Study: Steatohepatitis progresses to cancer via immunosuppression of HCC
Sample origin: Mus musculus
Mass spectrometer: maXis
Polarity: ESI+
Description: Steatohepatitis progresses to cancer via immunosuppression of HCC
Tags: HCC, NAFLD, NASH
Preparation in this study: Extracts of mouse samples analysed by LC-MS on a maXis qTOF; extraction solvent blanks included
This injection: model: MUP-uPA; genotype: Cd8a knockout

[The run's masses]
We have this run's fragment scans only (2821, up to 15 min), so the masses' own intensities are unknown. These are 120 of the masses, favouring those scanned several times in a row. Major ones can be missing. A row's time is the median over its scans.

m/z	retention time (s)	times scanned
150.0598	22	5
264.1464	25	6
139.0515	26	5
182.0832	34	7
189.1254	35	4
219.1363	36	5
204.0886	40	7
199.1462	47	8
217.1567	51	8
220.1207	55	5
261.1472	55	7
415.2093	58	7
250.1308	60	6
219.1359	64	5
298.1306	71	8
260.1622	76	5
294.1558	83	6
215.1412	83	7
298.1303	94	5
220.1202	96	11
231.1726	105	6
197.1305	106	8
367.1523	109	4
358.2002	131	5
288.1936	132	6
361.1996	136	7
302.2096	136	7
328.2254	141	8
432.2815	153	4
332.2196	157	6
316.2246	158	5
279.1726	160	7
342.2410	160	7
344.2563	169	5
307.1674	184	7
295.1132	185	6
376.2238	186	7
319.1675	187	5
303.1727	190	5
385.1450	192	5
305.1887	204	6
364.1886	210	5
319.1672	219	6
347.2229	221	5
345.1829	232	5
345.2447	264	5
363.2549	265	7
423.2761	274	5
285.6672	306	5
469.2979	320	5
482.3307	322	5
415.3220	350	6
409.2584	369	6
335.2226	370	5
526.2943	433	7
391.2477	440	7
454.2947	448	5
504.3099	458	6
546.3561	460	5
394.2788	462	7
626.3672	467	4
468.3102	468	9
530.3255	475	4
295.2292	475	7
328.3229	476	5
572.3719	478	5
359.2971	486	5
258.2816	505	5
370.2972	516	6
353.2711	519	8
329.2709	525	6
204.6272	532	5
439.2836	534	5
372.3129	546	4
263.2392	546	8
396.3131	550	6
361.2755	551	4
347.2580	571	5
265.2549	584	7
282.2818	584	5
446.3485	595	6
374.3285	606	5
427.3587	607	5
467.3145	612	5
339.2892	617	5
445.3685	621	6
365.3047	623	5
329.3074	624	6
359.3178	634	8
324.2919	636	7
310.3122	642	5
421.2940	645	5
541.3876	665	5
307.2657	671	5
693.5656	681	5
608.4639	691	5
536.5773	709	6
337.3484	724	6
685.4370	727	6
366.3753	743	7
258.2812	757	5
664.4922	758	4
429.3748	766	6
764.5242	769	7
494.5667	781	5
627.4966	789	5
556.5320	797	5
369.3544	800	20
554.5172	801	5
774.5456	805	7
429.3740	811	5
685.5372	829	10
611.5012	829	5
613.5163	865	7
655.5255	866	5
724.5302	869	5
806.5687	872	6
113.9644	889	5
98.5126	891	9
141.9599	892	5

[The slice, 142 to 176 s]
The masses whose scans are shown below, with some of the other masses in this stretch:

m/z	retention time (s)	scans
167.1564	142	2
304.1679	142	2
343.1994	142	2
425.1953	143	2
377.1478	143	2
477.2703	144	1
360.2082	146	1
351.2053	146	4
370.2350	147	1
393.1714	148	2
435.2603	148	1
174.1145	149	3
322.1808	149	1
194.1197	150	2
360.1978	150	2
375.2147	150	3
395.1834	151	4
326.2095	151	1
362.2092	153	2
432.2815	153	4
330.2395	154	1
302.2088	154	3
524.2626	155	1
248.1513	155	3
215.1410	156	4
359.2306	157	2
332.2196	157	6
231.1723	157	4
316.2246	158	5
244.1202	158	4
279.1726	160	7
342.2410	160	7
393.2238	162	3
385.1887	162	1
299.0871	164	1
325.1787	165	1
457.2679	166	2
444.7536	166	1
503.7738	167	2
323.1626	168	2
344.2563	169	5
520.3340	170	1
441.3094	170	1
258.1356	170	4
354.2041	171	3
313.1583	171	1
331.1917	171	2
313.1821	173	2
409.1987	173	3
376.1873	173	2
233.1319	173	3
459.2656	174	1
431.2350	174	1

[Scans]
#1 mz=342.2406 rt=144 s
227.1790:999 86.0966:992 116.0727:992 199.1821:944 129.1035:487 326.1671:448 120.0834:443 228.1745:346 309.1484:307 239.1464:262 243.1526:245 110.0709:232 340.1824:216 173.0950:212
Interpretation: Best ion formula, uncertain: C17H32N3O4+. Confidence 0.57.
Ranked candidates for C17H31N3O4 [M+H]+:
- Ile-Ile-Pro, CCC(C)C(N)C(=O)NC(C(=O)N1CCCC1C(=O)O)C(C)CC, p=19%
- Leu-Ile-Pro, CCC(C)C(NC(=O)C(N)CC(C)C)C(=O)N1CCCC1C(=O)O, p=14%
- Leu-Leu-Pro, CC(C)CC(N)C(=O)NC(CC(C)C)C(=O)N1CCCC1C(=O)O, p=10%
- Ile-Leu-Pro, CCC(C)C(N)C(=O)NC(CC(C)C)C(=O)N1CCCC1C(=O)O, p=9%
- something else, p=48%
Annotated peaks:
- 243.1526 C15H19N2O+
- 227.1790 C12H23N2O2+
- 199.1821 C11H23N2O+
- 173.0950 C7H13N2O3+
- 129.1035 C6H13N2O+
- 120.0834 C8H10N+
- 116.0727 C5H10NO2+
- 110.0709 C5H8N3+
- 86.0966 C5H12N+

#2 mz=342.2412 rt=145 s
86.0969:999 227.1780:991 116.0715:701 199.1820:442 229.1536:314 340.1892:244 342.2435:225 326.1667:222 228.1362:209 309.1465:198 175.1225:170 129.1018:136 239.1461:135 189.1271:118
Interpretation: Likely formula C17H31N3O4 ([M+H]+, ion C17H32N3O4+). This scan alone may not settle the call. Confidence 0.82.
Ranked candidates for C17H31N3O4 [M+H]+:
- Leu-Ile-Pro, CCC(C)C(NC(=O)C(N)CC(C)C)C(=O)N1CCCC1C(=O)O, p=15%
- Ile-Ile-Pro, CCC(C)C(N)C(=O)NC(C(=O)N1CCCC1C(=O)O)C(C)CC, p=14%
- Ile-Leu-Pro, CCC(C)C(N)C(=O)NC(CC(C)C)C(=O)N1CCCC1C(=O)O, p=12%
- Leu-Leu-Pro, CC(C)CC(N)C(=O)NC(CC(C)C)C(=O)N1CCCC1C(=O)O, p=11%
- something else, p=48%
Annotated peaks:
- 342.2435 C17H32N3O4+ (precursor)
- 229.1536 C11H21N2O3+
- 228.1362 C10H18N3O3+
- 227.1780 C12H23N2O2+
- 199.1820 C11H23N2O+
- 175.1225 C11H15N2+
- 129.1018 C6H13N2O+
- 116.0715 C5H10NO2+
- 86.0969 C5H12N+

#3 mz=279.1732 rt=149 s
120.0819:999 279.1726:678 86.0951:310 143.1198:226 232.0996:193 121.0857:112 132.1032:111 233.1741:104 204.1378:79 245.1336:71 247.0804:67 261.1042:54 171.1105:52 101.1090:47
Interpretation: Tentatively H-Phe-Leu-OH, CC(C)CC(NC(=O)C(N)Cc1ccccc1)C(=O)O or a related isomer (C15H22N2O3, [M+H]+). Confidence 0.58.
Annotated peaks:
- 279.1726 C15H23N2O3+ (precursor)
- 204.1378 C13H18NO+
- 143.1198 C7H15N2O+
- 132.1032 C6H14NO2+
- 120.0819 C8H10N+
- 101.1090 C5H13N2+
- 86.0951 C5H12N+

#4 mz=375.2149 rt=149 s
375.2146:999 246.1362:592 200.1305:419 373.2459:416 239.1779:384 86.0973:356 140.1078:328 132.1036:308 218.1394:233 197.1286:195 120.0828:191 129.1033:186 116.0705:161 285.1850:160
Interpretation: Best ion formula, uncertain: C17H31N2O7+. This scan alone may not settle the call. Confidence 0.66.
Annotated peaks:
- 375.2146 C17H31N2O7+ (precursor)
- 285.1850 C14H25N2O4+
- 246.1362 C11H20NO5+
- 239.1779 C13H23N2O2+
- 218.1394 C10H20NO4+
- 200.1305 C10H18NO3+
- 197.1286 C10H17N2O2+
- 140.1078 C8H14NO+
- 132.1036 C6H14NO2+
- 129.1033 C6H13N2O+
- 120.0828 C8H10N+
- 116.0705 C5H10NO2+
- 86.0973 C5H12N+

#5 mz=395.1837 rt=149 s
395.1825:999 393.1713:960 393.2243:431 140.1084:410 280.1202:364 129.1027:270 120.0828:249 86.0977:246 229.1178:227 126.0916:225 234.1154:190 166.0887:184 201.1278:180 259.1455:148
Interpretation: By mass alone: 86.0977 C5H12N+.

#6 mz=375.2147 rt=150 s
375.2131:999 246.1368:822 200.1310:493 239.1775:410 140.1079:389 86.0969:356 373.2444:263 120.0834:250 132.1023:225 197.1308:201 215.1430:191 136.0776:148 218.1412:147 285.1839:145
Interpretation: Best ion formula, uncertain: C17H31N2O7+. This scan alone may not settle the call. Confidence 0.53.
Annotated peaks:
- 375.2131 C17H31N2O7+ (precursor)
- 285.1839 C14H25N2O4+
- 246.1368 C11H20NO5+
- 239.1775 C13H23N2O2+
- 218.1412 C10H20NO4+
- 200.1310 C10H18NO3+
- 197.1308 C10H17N2O2+
- 140.1079 C8H14NO+
- 136.0776 C8H10NO+
- 132.1023 C6H14NO2+
- 120.0834 C8H10N+
- 86.0969 C5H12N+

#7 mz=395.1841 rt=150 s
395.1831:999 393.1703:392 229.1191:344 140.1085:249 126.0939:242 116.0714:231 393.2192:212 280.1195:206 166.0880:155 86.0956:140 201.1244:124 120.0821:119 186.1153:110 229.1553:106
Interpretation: Best ion formula, uncertain: C19H27N2O7+. Confidence 0.51.
Annotated peaks:
- 395.1831 C19H27N2O7+ (precursor)
- 280.1195 C14H18NO5+
- 229.1553 C11H21N2O3+
- 229.1191 C10H17N2O4+
- 201.1244 C9H17N2O3+
- 186.1153 C9H16NO3+
- 166.0880 C9H12NO2+
- 140.1085 C8H14NO+
- 126.0939 C7H12NO+
- 120.0821 C8H10N+
- 116.0714 C5H10NO2+
- 86.0956 C5H12N+

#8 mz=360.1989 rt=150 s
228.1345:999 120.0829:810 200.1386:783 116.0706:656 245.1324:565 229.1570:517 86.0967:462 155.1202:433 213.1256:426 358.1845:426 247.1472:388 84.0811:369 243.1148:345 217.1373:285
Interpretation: By mass alone: 116.0706 C5H10NO2+, 86.0967 C5H12N+, 84.0811 C5H10N+.

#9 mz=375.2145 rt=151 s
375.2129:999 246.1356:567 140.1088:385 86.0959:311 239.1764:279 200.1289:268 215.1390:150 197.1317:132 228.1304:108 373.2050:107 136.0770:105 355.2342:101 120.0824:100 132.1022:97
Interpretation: Best ion formula, uncertain: C17H31N2O7+. This scan alone may not settle the call. Confidence 0.77.
Annotated peaks:
- 375.2129 C17H31N2O7+ (precursor)
- 246.1356 C11H20NO5+
- 239.1764 C13H23N2O2+
- 215.1390 C10H19N2O3+
- 200.1289 C10H18NO3+
- 140.1088 C8H14NO+
- 136.0770 C8H10NO+
- 132.1022 C6H14NO2+
- 120.0824 C8H10N+
- 86.0959 C5H12N+

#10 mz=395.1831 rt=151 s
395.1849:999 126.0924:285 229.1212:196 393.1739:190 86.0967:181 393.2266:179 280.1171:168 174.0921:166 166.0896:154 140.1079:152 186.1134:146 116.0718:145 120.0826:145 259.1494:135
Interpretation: Best ion formula, uncertain: C19H27N2O7+. Confidence 0.51.
Annotated peaks:
- 395.1849 C19H27N2O7+ (precursor)
- 280.1171 C14H18NO5+
- 186.1134 C9H16NO3+
- 174.0921 C11H12NO+
- 140.1079 C8H14NO+
- 126.0924 C7H12NO+
- 120.0826 C8H10N+
- 116.0718 C5H10NO2+
- 86.0967 C5H12N+

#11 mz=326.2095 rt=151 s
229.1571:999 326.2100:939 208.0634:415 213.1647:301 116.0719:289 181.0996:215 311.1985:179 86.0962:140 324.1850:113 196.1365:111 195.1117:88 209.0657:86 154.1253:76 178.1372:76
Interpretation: Likely formula C16H27N3O4 ([M+H]+, ion C16H28N3O4+). Confidence 0.95. Class: Polypeptides.
Ranked candidates for C16H27N3O4 [M+H]+:
- Pro-Pro-Ile, CCC(C)C(NC(=O)C1CCCN1C(=O)C1CCCN1)C(=O)O, p=16%
- Pro-Pro-Leu, CC(C)CC(NC(=O)C1CCCN1C(=O)C1CCCN1)C(=O)O, p=3%
- something else, p=81%
Annotated peaks:
- 326.2100 C16H28N3O4+ (precursor)
- 229.1571 C11H21N2O3+
- 196.1365 C11H18NO2+
- 181.0996 C9H13N2O2+
- 154.1253 C9H16NO+
- 116.0719 C5H10NO2+
- 86.0962 C5H12N+

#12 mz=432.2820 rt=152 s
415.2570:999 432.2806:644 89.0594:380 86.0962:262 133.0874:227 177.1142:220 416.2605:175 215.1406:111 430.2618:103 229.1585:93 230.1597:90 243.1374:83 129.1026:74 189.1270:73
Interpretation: Composition C18H42NO10+; not identified further. This scan alone may not settle the call. Confidence 0.97.
Annotated peaks:
- 432.2806 C18H42NO10+ (precursor)
- 415.2570 C18H39O10+
- 229.1585 C16H21O+
- 189.1270 C13H17O+
- 177.1142 C8H17O4+
- 133.0874 C6H13O3+
- 89.0594 C4H9O2+

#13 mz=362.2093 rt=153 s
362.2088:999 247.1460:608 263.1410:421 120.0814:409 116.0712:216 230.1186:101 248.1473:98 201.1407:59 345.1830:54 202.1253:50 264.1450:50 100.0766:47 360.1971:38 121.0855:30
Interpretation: Tentatively Val-Phe-Pro, CC(C)C(N)C(=O)NC(Cc1ccccc1)C(=O)N1CCCC1C(=O)O or a related isomer (C19H27N3O4, [M+H]+). Confidence 0.52.
Annotated peaks:
- 362.2088 C19H28N3O4+ (precursor)
- 345.1830 C19H25N2O4+
- 263.1410 C14H19N2O3+
- 247.1460 C14H19N2O2+
- 230.1186 C14H16NO2+
- 202.1253 C13H16NO+
- 201.1407 C13H17N2+
- 120.0814 C8H10N+
- 116.0712 C5H10NO2+
- 100.0766 C5H10NO+

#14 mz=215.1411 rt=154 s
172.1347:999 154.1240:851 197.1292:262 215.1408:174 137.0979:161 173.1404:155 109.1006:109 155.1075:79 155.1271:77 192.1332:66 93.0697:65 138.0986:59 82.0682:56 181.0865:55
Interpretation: Likely formula C10H18N2O3 ([M+H]+, ion C10H19N2O3+). Confidence 0.96.
Ranked candidates for C10H18N2O3 [M+H]+:
- Dethiobiotin, CC1NC(=O)NC1CCCCCC(=O)O, p=38%
- 2-[1-[(carbamoylamino)methyl]cyclohexyl]acetic acid, NC(=O)NCC1(CC(=O)O)CCCCC1, p=16%
- something else, p=46%
Annotated peaks:
- 215.1408 C10H19N2O3+ (precursor)
- 197.1292 C10H17N2O2+
- 172.1347 C9H18NO2+
- 155.1075 C9H15O2+
- 154.1240 C9H16NO+
- 137.0979 C9H13O+
- 109.1006 C8H13+
- 93.0697 C7H9+

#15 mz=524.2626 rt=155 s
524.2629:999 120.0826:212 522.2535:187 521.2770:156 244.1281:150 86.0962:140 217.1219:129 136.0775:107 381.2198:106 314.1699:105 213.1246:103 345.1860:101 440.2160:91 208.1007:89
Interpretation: By mass alone: 86.0962 C5H12N+.

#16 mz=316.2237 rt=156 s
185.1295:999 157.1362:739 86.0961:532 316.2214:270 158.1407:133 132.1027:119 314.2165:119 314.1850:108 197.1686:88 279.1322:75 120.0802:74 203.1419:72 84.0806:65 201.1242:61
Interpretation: Likely formula C15H29N3O4 ([M+H]+, ion C15H30N3O4+). Confidence 0.95.
Annotated peaks:
- 203.1419 C9H19N2O3+
- 201.1242 C9H17N2O3+
- 185.1295 C9H17N2O2+
- 157.1362 C8H17N2O+
- 132.1027 C6H14NO2+
- 120.0802 C8H10N+
- 86.0961 C5H12N+
- 84.0806 C5H10N+

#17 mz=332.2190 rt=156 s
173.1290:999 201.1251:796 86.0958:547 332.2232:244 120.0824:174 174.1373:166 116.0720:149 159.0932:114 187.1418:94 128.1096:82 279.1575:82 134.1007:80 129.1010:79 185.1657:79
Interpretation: Likely formula C15H29N3O5 ([M+H]+, ion C15H30N3O5+). Confidence 0.94. Class: Carboxylic acids and derivatives.
Ranked candidates for C15H29N3O5 [M+H]+:
- Ser-Leu-Leu, CC(C)CC(NC(=O)C(CC(C)C)NC(=O)C(N)CO)C(=O)O, p=23%
- Ser-Leu-Ile, CCC(C)C(NC(=O)C(CC(C)C)NC(=O)C(N)CO)C(=O)O, p=9%
- Ser-Ile-Leu, CCC(C)C(NC(=O)C(N)CO)C(=O)NC(CC(C)C)C(=O)O, p=7%
- Ser-Ile-Ile, CCC(C)C(NC(=O)C(NC(=O)C(N)CO)C(C)CC)C(=O)O, p=5%
- something else, p=56%
Annotated peaks:
- 332.2232 C15H30N3O5+ (precursor)
- 201.1251 C9H17N2O3+
- 185.1657 C10H21N2O+
- 173.1290 C8H17N2O2+
- 159.0932 C10H11N2+
- 128.1096 C7H14NO+
- 120.0824 C8H10N+
- 116.0720 C5H10NO2+
- 86.0958 C5H12N+

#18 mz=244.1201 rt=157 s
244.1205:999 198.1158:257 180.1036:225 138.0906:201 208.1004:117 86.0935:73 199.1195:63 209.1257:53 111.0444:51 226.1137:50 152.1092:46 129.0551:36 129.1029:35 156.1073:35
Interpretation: Best ion formula, uncertain: C11H18NO5+. Confidence 0.67.
Annotated peaks:
- 244.1205 C11H18NO5+ (precursor)
- 208.1004 C11H14NO3+
- 198.1158 C10H16NO3+
- 180.1036 C10H14NO2+
- 152.1092 C9H14NO+
- 138.0906 C8H12NO+
- 129.0551 C6H9O3+
- 111.0444 C6H7O2+

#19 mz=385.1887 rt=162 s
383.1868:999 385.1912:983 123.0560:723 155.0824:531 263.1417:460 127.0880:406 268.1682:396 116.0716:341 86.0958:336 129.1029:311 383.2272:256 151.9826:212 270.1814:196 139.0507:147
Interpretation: By mass alone: 116.0716 C5H10NO2+, 86.0958 C5H12N+.

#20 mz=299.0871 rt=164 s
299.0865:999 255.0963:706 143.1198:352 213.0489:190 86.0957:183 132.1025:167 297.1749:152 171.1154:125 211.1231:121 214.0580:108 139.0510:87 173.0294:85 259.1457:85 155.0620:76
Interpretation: Precursor loses CO2 to 255.0963. By mass alone: 86.0957 C5H12N+. Candidate ion formulas, none certain: C16H15N2O2S+, score 0.22.

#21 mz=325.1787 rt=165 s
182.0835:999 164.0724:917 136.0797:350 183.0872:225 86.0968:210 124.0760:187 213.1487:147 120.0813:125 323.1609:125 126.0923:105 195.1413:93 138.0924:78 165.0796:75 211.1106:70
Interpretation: Best ion formula, uncertain: C16H25N2O5+. The call may need more than this one scan. Confidence 0.57.
Annotated peaks:
- 213.1487 C12H21O3+
- 211.1106 C10H15N2O3+
- 195.1413 C12H19O2+
- 182.0835 C9H12NO3+
- 164.0724 C9H10NO2+
- 138.0924 C8H12NO+
- 126.0923 C7H12NO+
- 124.0760 C7H10NO+
- 120.0813 C8H10N+
- 86.0968 C5H12N+

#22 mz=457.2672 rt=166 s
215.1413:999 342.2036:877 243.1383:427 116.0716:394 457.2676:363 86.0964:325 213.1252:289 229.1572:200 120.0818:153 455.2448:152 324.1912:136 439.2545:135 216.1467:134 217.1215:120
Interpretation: Likely formula C21H36N4O7 ([M+H]+, ion C21H37N4O7+). Confidence 0.95.
Ranked candidates for C21H36N4O7 [M+H]+:
- CC(C)CC(NC(=O)C(N)CCC(=O)O)C(=O)NC(C(=O)N1CCCC1C(=O)O)C(C)C (in silico), p=7%
- CCC(C)C(NC(=O)C(N)CCC(=O)O)C(=O)NC(C(=O)N1CCCC1C(=O)O)C(C)C (in silico), p=6%
- something else, p=87%
Annotated peaks:
- 457.2676 C21H37N4O7+ (precursor)
- 439.2545 C21H35N4O6+
- 342.2036 C16H28N3O5+
- 229.1572 C11H21N2O3+
- 215.1413 C10H19N2O3+
- 213.1252 C10H17N2O3+
- 120.0818 C8H10N+
- 116.0716 C5H10NO2+
- 86.0964 C5H12N+

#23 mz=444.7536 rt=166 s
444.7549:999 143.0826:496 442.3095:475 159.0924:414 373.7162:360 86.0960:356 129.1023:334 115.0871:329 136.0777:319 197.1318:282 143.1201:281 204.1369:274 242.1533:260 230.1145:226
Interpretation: By mass alone: 115.0871 C5H11N2O+, 86.0960 C5H12N+.

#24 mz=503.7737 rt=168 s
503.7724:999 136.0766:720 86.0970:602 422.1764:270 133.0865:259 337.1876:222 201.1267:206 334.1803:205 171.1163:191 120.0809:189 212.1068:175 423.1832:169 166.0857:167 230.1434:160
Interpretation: By mass alone: 86.0970 C5H12N+.

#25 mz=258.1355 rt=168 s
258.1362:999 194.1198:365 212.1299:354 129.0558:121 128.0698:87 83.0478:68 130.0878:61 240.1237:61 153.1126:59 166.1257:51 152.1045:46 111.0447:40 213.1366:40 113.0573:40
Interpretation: Likely formula C12H19NO5 ([M+H]+, ion C12H20NO5+). Confidence 0.70.
Annotated peaks:
- 258.1362 C12H20NO5+ (precursor)
- 240.1237 C12H18NO4+
- 212.1299 C11H18NO3+
- 194.1198 C11H16NO2+
- 166.1257 C10H16NO+
- 130.0878 C6H12NO2+
- 129.0558 C6H9O3+
- 128.0698 C6H10NO2+
- 111.0447 C6H7O2+
- 83.0478 C5H7O+

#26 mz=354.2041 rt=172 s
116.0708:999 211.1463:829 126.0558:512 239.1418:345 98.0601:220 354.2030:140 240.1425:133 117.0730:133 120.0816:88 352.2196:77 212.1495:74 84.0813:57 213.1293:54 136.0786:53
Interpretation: Likely formula C17H27N3O5 ([M+H]+, ion C17H28N3O5+). Confidence 0.96.
Ranked candidates for C17H27N3O5 [M+H]+:
- CCC(C)C(NC(=O)C1CCCN1C=O)C(=O)N1CCCC1C(=O)O (in silico), p=12%
- CC(C)CC(NC(=O)C1CCCN1C=O)C(=O)N1CCCC1C(=O)O (in silico), p=6%
- something else, p=82%
Annotated peaks:
- 354.2030 C17H28N3O5+ (precursor)
- 239.1418 C12H19N2O3+
- 213.1293 C15H17O+
- 211.1463 C11H19N2O2+
- 126.0558 C6H8NO2+
- 120.0816 C8H10N+
- 116.0708 C5H10NO2+
- 98.0601 C5H8NO+
- 84.0813 C5H10N+

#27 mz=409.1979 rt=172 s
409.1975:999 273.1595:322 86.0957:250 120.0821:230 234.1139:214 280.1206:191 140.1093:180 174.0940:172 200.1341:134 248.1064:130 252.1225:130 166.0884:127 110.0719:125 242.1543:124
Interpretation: Best ion formula, uncertain: C20H29N2O7+. Confidence 0.51.
Annotated peaks:
- 409.1975 C20H29N2O7+ (precursor)
- 280.1206 C14H18NO5+
- 242.1543 C16H20NO+
- 234.1139 C13H16NO3+
- 174.0940 C11H12NO+
- 166.0884 C9H12NO2+
- 140.1093 C8H14NO+
- 120.0821 C8H10N+
- 86.0957 C5H12N+

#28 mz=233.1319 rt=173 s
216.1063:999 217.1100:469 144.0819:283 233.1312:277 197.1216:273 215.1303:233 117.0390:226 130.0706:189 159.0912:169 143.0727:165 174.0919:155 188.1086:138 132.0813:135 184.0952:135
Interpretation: Composition C13H17N2O2+; not identified further. This scan alone may not settle the call.

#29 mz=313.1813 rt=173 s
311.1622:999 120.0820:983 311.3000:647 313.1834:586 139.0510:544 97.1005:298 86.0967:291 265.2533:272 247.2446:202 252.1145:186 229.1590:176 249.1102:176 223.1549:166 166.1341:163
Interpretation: By mass alone: 97.1005 C7H13+, 86.0967 C5H12N+.

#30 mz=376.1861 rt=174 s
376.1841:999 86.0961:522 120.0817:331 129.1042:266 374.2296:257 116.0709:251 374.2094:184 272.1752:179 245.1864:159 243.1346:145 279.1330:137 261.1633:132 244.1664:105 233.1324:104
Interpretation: Appears at about the same time as scan 26, and together they fit one molecule, C17H27N3O5, as [M+H]+ there and [M+Na]+ here. From this scan alone: By mass alone: 116.0709 C5H10NO2+, 86.0961 C5H12N+.

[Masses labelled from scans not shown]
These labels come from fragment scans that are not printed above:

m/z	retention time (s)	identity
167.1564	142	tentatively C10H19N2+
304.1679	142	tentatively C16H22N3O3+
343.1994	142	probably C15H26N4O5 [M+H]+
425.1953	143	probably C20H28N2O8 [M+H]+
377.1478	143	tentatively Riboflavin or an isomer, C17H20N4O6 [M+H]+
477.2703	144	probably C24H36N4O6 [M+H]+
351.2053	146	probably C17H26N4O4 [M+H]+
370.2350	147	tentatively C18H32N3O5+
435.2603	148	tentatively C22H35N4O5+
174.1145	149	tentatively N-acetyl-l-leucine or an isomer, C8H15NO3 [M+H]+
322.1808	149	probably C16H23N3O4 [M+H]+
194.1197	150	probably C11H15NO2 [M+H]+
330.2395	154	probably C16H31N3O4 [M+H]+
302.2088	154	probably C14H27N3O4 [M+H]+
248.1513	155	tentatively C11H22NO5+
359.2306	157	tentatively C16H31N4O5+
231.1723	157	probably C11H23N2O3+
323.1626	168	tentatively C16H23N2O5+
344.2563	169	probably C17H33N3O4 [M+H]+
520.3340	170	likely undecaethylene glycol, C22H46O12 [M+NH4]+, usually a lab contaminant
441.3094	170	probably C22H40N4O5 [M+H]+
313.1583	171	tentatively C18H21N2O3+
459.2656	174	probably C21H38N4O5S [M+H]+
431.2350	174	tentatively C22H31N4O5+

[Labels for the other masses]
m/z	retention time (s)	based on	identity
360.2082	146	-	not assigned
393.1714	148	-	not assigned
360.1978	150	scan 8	not assigned
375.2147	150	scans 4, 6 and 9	tentatively C17H31N2O7+
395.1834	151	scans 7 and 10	tentatively C19H27N2O7+
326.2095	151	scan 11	probably C16H27N3O4 [M+H]+
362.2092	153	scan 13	tentatively Val-Phe-Pro or an isomer, C19H27N3O4 [M+H]+
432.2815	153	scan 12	probably C18H42NO10+
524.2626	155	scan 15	not assigned
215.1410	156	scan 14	probably C10H18N2O3 [M+H]+
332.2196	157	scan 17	probably C15H29N3O5 [M+H]+
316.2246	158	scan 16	probably C15H29N3O4 [M+H]+
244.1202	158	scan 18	tentatively C11H18NO5+
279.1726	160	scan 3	tentatively H-Phe-Leu-OH or an isomer, C15H22N2O3 [M+H]+
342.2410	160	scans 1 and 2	probably C17H31N3O4 [M+H]+
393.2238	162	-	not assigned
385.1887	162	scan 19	not assigned
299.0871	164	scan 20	not assigned
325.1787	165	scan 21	tentatively C16H25N2O5+
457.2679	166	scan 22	probably C21H36N4O7 [M+H]+
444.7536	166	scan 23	not assigned
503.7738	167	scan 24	not assigned
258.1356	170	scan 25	probably C12H19NO5 [M+H]+
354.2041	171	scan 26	probably C17H27N3O5 [M+H]+
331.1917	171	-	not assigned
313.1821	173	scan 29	not assigned
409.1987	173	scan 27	tentatively C20H29N2O7+
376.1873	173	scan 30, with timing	probably [M+Na]+ of the molecule that gives 354.2041 (C17H27N3O5)
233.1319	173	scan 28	probably C13H17N2O2+

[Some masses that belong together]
- At 171 s, 2 masses probably come from one molecule, C17H27N3O5: 354.2041 [M+H]+ and 376.1873 [M+Na]+.